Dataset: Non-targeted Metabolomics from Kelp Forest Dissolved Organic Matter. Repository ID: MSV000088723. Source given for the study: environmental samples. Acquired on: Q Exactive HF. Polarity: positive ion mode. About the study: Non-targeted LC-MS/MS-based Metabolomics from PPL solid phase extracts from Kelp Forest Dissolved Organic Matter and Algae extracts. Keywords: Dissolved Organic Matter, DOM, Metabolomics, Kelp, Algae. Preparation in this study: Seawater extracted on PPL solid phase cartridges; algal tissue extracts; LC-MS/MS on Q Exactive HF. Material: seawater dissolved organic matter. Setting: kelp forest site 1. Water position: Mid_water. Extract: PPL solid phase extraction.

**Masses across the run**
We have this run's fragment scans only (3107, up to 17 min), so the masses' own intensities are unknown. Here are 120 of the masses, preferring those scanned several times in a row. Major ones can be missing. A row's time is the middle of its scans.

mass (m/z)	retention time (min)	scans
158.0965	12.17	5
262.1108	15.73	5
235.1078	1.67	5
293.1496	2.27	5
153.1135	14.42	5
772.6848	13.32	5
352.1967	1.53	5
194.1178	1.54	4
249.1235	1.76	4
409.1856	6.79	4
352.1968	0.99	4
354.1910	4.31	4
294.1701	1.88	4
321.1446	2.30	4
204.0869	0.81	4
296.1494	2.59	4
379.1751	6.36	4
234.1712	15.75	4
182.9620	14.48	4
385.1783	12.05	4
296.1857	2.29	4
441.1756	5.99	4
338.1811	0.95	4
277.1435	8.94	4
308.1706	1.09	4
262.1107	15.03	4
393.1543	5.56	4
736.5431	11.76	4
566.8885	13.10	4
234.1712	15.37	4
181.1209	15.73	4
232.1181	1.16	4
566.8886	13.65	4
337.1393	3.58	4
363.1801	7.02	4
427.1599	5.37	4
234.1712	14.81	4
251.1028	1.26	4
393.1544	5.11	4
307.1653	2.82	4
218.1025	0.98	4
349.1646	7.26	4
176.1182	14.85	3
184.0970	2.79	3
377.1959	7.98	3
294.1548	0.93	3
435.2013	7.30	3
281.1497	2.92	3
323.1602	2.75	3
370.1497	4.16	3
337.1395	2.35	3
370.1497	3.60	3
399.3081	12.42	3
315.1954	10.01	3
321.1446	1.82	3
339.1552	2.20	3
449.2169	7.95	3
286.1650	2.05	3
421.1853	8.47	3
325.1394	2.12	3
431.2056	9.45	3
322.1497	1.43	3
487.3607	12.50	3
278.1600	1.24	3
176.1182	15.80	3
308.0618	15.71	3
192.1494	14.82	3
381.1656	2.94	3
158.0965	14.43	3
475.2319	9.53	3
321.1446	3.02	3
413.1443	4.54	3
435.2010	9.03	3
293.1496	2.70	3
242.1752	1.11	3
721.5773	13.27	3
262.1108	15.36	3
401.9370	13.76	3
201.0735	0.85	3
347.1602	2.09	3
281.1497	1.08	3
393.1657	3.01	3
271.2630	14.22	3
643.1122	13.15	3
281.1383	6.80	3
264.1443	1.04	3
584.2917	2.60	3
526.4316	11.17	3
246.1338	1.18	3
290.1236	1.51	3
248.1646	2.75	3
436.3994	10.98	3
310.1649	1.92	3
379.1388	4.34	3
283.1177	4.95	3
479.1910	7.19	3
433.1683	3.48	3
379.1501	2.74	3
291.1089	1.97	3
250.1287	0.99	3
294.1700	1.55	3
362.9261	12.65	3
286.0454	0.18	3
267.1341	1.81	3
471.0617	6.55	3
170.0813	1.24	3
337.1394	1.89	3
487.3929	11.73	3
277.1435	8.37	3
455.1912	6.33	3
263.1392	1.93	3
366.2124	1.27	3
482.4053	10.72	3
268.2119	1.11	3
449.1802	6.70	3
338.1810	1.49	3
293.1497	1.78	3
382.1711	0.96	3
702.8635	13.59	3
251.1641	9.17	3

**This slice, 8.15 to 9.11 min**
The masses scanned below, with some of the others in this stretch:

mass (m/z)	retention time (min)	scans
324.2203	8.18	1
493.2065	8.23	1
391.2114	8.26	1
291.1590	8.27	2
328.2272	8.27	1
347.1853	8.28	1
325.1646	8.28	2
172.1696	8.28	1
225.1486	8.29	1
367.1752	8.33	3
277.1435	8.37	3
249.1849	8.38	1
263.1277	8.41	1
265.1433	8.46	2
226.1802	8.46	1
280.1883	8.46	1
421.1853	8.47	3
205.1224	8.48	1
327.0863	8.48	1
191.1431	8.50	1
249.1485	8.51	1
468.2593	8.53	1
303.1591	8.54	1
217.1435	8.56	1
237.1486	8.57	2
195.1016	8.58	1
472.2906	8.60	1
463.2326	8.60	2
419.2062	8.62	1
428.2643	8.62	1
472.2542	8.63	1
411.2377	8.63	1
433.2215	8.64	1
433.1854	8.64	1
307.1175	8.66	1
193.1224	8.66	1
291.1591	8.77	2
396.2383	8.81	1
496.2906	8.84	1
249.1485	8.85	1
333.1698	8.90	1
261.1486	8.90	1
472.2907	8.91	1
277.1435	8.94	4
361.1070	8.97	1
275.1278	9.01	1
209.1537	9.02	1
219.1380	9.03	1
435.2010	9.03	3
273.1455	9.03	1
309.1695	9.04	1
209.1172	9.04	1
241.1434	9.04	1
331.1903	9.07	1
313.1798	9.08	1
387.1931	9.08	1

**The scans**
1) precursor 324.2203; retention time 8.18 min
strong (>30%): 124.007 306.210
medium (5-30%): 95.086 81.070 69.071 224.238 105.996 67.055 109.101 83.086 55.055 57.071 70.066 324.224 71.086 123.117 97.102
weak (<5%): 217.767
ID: Ion C15H34NO4S+, likely [M+H]+ of C15H33NO4S; structure open. Class: Organic sulfonic acids and derivatives.
Fragment ions:
  324.224 C15H34NO4S+ (precursor)
  306.210 C15H32NO3S+ loss of H2O
  224.238 C15H30N+
  124.007 C2H6NO3S+
  123.117 C9H15+
  109.101 C8H13+
  105.996 C2H4NO2S+
  97.102 C7H13+
  95.086 C7H11+
  83.086 C6H11+
  81.070 C6H9+
  71.086 C5H11+
  70.066 C4H8N+
  69.071 C5H9+
  67.055 C5H7+
  57.071 C4H9+
  55.055 C4H7+
Possible structures for C15H33NO4S [M+H]+ (probability):
  CCCCCCCCCCCCC(O)C(N)CS(=O)(=O)O (in silico) (0.16)
  something else (0.84)

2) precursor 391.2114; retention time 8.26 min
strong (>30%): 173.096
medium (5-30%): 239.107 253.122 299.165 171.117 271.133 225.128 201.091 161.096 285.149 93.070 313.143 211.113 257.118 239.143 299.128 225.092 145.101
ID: Ion C22H31O6+, likely [M+H]+ of C22H30O6; structure open.
Fragment ions:
  299.165 C19H23O3+ loss of C3H8O3
  285.149 C18H21O3+
  271.133 C17H19O3+
  257.118 C16H17O3+
  239.143 C17H19O+
  225.128 C16H17O+
  211.113 C15H15O+
  201.091 C13H13O2+
  173.096 C12H13O+
  171.117 C13H15+
  161.096 C11H13O+
  145.101 C11H13+
  93.070 C7H9+
Possible structures for C22H30O6 [M+H]+ (probability):
  Neoquassin, COC1=CC(C)C2CC3OC(O)CC4C(C)=C(OC)C(=O)C(C2(C)C1=O)C34C (0.36)
  COC1=CCC2CC3OC(OC)CC4C(C)=C(OC)C(=O)C(C2(C)C1=O)C34C (0.08)
  something else (0.56)

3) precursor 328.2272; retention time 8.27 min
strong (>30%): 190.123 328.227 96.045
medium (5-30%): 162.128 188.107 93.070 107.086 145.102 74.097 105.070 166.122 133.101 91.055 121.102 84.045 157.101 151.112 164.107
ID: Composition C21H30NO2+; not identified further.
Fragment ions:
  328.227 C21H30NO2+ (precursor)
  190.123 C12H16NO+
  188.107 C12H14NO+
  166.122 C10H16NO+
  164.107 C10H14NO+
  162.128 C11H16N+
  157.101 C12H13+
  151.112 C10H15O+
  145.102 C11H13+
  133.101 C10H13+
  121.102 C9H13+
  107.086 C8H11+
  105.070 C8H9+
  96.045 C5H6NO+
  93.070 C7H9+
  91.055 C7H7+
  84.045 C4H6NO+
  74.097 C4H12N+

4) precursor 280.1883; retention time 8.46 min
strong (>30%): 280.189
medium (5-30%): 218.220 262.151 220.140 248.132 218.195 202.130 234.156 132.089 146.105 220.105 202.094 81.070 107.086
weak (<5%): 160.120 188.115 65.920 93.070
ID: Composition C14H27NNaO3+; not identified further. Another ion of the same compound would help confirm this.

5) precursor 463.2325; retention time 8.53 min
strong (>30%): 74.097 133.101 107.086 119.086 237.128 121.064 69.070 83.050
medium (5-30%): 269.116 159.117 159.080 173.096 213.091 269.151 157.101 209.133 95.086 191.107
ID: Ion formula probably C25H35O8+.
Fragment ions:
  237.128 C17H17O+
  213.091 C14H13O2+
  209.133 C16H17+
  191.107 C12H15O2+
  173.096 C12H13O+
  159.117 C12H15+
  159.080 C11H11O+
  157.101 C12H13+
  133.101 C10H13+
  121.064 C8H9O+
  119.086 C9H11+
  107.086 C8H11+
  95.086 C7H11+
  83.050 C5H7O+
  69.070 C5H9+

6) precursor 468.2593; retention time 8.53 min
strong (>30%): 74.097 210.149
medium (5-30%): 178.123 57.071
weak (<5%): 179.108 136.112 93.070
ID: Ranked ion formulas (unconfirmed): C24H38NO8+ 0.78. Under C24H38NO8+: assigned product ions: 210.149 C12H20NO2+, 178.123 C11H16NO+, 57.071 C4H9+.

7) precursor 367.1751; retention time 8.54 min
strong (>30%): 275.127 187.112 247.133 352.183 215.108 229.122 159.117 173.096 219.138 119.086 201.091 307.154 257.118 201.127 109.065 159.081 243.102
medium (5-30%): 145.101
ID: Ion C19H27O7+, likely [M+H]+ of C19H26O7; structure open.
Fragment ions:
  307.154 C17H23O5+ loss of C2H4O2
  275.127 C16H19O4+ loss of C3H8O3
  257.118 C16H17O3+
  247.133 C15H19O3+
  219.138 C14H19O2+
  215.108 C14H15O2+
  201.127 C14H17O+
  201.091 C13H13O2+
  187.112 C13H15O+
  173.096 C12H13O+
  159.117 C12H15+
  159.081 C11H11O+
  145.101 C11H13+
  119.086 C9H11+
  109.065 C7H9O+

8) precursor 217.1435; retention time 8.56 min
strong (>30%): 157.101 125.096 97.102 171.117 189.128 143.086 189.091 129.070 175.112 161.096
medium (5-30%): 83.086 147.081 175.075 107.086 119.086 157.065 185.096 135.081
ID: Ion C11H21O4+, likely [M+H]+ of C11H20O4; structure open.

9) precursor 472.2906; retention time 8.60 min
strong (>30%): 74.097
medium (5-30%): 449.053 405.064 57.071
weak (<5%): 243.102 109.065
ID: Ranked ion formulas (unconfirmed): C24H42NO8+ 0.53. Low-mass fragments fit 74.097 C4H12N+.

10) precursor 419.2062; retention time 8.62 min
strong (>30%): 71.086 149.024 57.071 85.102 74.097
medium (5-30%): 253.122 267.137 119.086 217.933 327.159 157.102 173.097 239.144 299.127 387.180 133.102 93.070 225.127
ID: Ion formula probably C23H31O7+.
Fragment ions:
  327.159 C20H23O4+ loss of C3H8O3
  267.137 C18H19O2+
  253.122 C17H17O2+
  239.144 C17H19O+
  225.127 C16H17O+
  173.097 C12H13O+
  157.102 C12H13+
  149.024 C8H5O3+
  133.102 C10H13+
  119.086 C9H11+
  93.070 C7H9+
  85.102 C6H13+
  71.086 C5H11+
  57.071 C4H9+

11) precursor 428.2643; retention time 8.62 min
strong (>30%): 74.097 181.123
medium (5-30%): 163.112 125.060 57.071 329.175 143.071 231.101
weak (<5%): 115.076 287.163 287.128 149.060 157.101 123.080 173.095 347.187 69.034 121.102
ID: Ion formula probably C22H38NO7+. Another ion of the same compound would help confirm this.
Fragment ions:
  347.187 C20H27O5+
  329.175 C20H25O4+
  181.123 C11H17O2+
  173.095 C12H13O+
  163.112 C11H15O+
  157.101 C12H13+
  149.060 C9H9O2+
  143.071 C7H11O3+
  125.060 C7H9O2+
  123.080 C8H11O+
  115.076 C6H11O2+
  69.034 C4H5O+
  57.071 C4H9+

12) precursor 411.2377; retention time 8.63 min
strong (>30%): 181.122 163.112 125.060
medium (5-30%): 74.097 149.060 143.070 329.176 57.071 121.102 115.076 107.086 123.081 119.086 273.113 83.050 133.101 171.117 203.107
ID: Ion C22H35O7+, likely [M+H]+ of C22H34O7; structure open.
Fragment ions:
  329.176 C20H25O4+
  203.107 C13H15O2+
  181.122 C11H17O2+
  171.117 C13H15+
  163.112 C11H15O+
  149.060 C9H9O2+
  143.070 C7H11O3+
  133.101 C10H13+
  125.060 C7H9O2+
  123.081 C8H11O+
  121.102 C9H13+
  119.086 C9H11+
  115.076 C6H11O2+
  107.086 C8H11+
  83.050 C5H7O+
  57.071 C4H9+

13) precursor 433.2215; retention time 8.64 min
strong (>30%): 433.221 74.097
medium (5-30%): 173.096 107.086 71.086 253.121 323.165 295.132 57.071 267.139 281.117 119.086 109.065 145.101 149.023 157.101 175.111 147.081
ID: Ion formula probably C22H34NaO7+. Another ion of the same compound would help confirm this.
Fragment ions:
  433.221 C22H34NaO7+ (precursor)
  323.165 C21H23O3+
  295.132 C19H19O3+
  175.111 C12H15O+
  173.096 C12H13O+
  157.101 C12H13+
  149.023 C8H5O3+
  147.081 C10H11O+
  145.101 C11H13+
  119.086 C9H11+
  109.065 C7H9O+
  107.086 C8H11+
  71.086 C5H11+
  57.071 C4H9+

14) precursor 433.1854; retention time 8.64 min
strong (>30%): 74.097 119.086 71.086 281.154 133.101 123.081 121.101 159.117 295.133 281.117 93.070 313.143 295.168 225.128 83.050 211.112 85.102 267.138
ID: Low-mass fragments fit 159.117 C12H15+, 133.101 C10H13+, 123.081 C8H11O+, 121.101 C9H13+, 119.086 C9H11+, 93.070 C7H9+, 85.102 C6H13+, 83.050 C5H7O+, 71.086 C5H11+.

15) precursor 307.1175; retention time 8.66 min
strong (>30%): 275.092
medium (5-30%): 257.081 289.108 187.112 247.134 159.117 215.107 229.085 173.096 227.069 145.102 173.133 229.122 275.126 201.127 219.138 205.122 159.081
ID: Ion C16H19O6+, likely [M+H]+ of C16H18O6; structure open.
Fragment ions:
  289.108 C16H17O5+ loss of H2O
  275.092 C15H15O5+ loss of CH4O
  257.081 C15H13O4+
  229.122 C15H17O2+ loss of CH2O4
  219.138 C14H19O2+ loss of C2O4
  215.107 C14H15O2+ loss of C2H4O4
  205.122 C13H17O2+
  201.127 C14H17O+
  187.112 C13H15O+
  173.133 C13H17+
  173.096 C12H13O+
  159.117 C12H15+
  159.081 C11H11O+
  145.102 C11H13+

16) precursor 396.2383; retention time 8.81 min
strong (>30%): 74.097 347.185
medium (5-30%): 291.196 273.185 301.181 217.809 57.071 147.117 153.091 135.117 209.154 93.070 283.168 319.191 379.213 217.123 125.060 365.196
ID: Composition C21H34NO6+; not identified further.
Fragment ions:
  379.213 C21H31O6+ loss of NH3
  365.196 C20H29O6+ loss of CH5N
  347.185 C20H27O5+
  319.191 C19H27O4+ loss of C2H7NO2
  301.181 C19H25O3+
  291.196 C18H27O3+
  273.185 C18H25O2+
  217.123 C14H17O2+
  209.154 C13H21O2+
  153.091 C9H13O2+
  147.117 C11H15+
  135.117 C10H15+
  125.060 C7H9O2+
  93.070 C7H9+
  57.071 C4H9+

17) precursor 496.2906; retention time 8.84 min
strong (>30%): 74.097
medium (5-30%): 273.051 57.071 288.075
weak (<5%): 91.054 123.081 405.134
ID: Ranked ion formulas (unconfirmed): C26H42NO8+ 0.49. Low-mass fragments fit 74.097 C4H12N+.

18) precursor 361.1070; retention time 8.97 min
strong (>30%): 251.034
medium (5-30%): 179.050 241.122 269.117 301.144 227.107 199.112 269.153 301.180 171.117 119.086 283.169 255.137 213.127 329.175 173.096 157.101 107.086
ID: Low-mass fragments fit 171.117 C13H15+, 157.101 C12H13+, 119.086 C9H11+, 107.086 C8H11+.

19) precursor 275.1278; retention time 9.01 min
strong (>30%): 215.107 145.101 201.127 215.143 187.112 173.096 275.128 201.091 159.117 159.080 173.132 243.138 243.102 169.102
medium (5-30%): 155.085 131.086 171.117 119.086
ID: Composition C16H19O4+; not identified further.
Fragment ions:
  275.128 C16H19O4+ (precursor)
  243.102 C15H15O3+ loss of CH4O
  215.107 C14H15O2+ loss of C2H4O2
  201.127 C14H17O+ loss of C2H2O3
  201.091 C13H13O2+ loss of C3H6O2
  187.112 C13H15O+ loss of C3H4O3
  173.132 C13H17+
  173.096 C12H13O+
  171.117 C13H15+
  169.102 C13H13+
  159.117 C12H15+
  159.080 C11H11O+
  155.085 C12H11+
  145.101 C11H13+
  131.086 C10H11+
  119.086 C9H11+

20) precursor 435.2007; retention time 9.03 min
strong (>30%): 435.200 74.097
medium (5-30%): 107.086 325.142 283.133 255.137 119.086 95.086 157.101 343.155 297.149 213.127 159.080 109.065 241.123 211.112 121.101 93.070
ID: Ion C23H31O8+, likely [M+H]+ of C23H30O8; structure open.
Fragment ions:
  435.200 C23H31O8+ (precursor)
  343.155 C20H23O5+ loss of C3H8O3
  297.149 C19H21O3+
  283.133 C18H19O3+
  241.123 C16H17O2+
  213.127 C15H17O+
  211.112 C15H15O+
  159.080 C11H11O+
  157.101 C12H13+
  121.101 C9H13+
  119.086 C9H11+
  109.065 C7H9O+
  107.086 C8H11+
  95.086 C7H11+
  93.070 C7H9+

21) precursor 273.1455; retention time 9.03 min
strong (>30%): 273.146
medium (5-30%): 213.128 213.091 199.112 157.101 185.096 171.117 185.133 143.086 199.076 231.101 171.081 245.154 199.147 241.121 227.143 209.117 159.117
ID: Ion formula probably C15H22NaO3+.
Fragment ions:
  273.146 C15H22NaO3+ (precursor)
  213.128 C15H17O+
  209.117 C12H17O3+ loss of C3H5Na
  199.112 C14H15O+
  185.133 C14H17+
  185.096 C13H13O+
  171.117 C13H15+
  171.081 C12H11O+
  159.117 C12H15+
  157.101 C12H13+
  143.086 C11H11+

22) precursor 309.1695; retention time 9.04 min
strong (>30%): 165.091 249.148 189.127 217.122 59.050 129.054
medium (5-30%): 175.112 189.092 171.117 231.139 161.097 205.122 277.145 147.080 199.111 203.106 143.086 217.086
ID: Ion C17H25O5+, likely [M+H]+ of C17H24O5; structure open.
Fragment ions:
  249.148 C15H21O3+ loss of C2H4O2
  231.139 C15H19O2+ loss of C2H6O3
  217.122 C14H17O2+ loss of C3H8O3
  205.122 C13H17O2+
  203.106 C13H15O2+
  189.127 C13H17O+
  189.092 C12H13O2+
  175.112 C12H15O+
  171.117 C13H15+
  165.091 C10H13O2+
  161.097 C11H13O+
  147.080 C10H11O+
  143.086 C11H11+
  129.054 C6H9O3+
  59.050 C3H7O+

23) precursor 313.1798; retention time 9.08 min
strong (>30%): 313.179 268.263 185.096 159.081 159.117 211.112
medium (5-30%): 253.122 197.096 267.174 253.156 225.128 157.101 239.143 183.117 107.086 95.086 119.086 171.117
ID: Composition C20H25O3+; not identified further.
Fragment ions:
  313.179 C20H25O3+ (precursor)
  267.174 C19H23O+ loss of CH2O2
  253.122 C17H17O2+ loss of C3H8O
  239.143 C17H19O+ loss of C3H6O2
  225.128 C16H17O+ loss of C4H8O2
  211.112 C15H15O+
  197.096 C14H13O+
  185.096 C13H13O+
  183.117 C14H15+
  171.117 C13H15+
  159.117 C12H15+
  159.081 C11H11O+
  157.101 C12H13+
  119.086 C9H11+
  107.086 C8H11+
  95.086 C7H11+

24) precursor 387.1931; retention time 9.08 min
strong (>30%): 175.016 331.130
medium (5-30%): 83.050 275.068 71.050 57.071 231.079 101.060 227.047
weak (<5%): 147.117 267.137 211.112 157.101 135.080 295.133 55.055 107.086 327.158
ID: Ion formula probably C21H27N2O5+.
Fragment ions:
  331.130 C17H19N2O5+ loss of C4H8
  275.068 C13H11N2O5+
  267.137 C18H19O2+
  211.112 C15H15O+
  147.117 C11H15+
  101.060 C5H9O2+
  83.050 C5H7O+
  71.050 C4H7O+
  57.071 C4H9+

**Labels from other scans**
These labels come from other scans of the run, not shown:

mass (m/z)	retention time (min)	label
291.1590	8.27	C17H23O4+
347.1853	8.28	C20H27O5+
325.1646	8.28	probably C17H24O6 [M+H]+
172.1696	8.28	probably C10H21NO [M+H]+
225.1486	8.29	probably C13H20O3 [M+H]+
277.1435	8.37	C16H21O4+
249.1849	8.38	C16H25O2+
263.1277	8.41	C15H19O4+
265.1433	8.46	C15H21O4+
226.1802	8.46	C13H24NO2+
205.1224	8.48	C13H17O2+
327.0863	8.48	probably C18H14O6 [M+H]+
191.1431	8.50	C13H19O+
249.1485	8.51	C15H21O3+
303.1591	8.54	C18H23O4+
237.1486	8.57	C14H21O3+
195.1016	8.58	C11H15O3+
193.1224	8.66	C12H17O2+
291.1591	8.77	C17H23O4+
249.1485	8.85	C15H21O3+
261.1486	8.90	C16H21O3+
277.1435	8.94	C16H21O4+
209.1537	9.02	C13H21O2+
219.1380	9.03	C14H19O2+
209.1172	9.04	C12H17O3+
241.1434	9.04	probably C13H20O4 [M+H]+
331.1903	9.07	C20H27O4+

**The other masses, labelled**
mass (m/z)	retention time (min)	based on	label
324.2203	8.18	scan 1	probably C15H33NO4S [M+H]+
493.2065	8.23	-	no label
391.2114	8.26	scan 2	probably C22H30O6 [M+H]+
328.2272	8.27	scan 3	C21H30NO2+
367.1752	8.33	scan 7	probably C19H26O7 [M+H]+
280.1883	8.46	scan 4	probably C14H27NNaO3+
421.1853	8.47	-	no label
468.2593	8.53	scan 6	no label
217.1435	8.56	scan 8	probably C11H20O4 [M+H]+
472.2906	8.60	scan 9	no label
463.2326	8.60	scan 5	tentatively C25H35O8+
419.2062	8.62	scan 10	tentatively C23H31O7+
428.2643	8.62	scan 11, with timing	probably [M+NH4]+ of the molecule that gives 411.2377 (C22H34O7)
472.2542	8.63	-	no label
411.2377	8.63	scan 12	probably C22H34O7 [M+H]+
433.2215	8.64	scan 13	tentatively C22H34NaO7+
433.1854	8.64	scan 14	no label
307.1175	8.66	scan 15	probably C16H18O6 [M+H]+
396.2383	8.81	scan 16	C21H34NO6+
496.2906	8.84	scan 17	no label
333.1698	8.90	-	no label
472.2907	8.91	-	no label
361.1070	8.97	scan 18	no label
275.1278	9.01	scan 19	C16H19O4+
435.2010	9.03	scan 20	probably C23H30O8 [M+H]+
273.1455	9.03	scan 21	tentatively C15H22NaO3+
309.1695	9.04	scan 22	probably C17H24O5 [M+H]+
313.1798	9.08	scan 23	C20H25O3+
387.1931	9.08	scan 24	tentatively C21H27N2O5+

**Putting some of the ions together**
- At 8.63 min, 2 masses probably come from one molecule, C22H34O7: 411.2377 [M+H]+ and 428.2643 [M+NH4]+.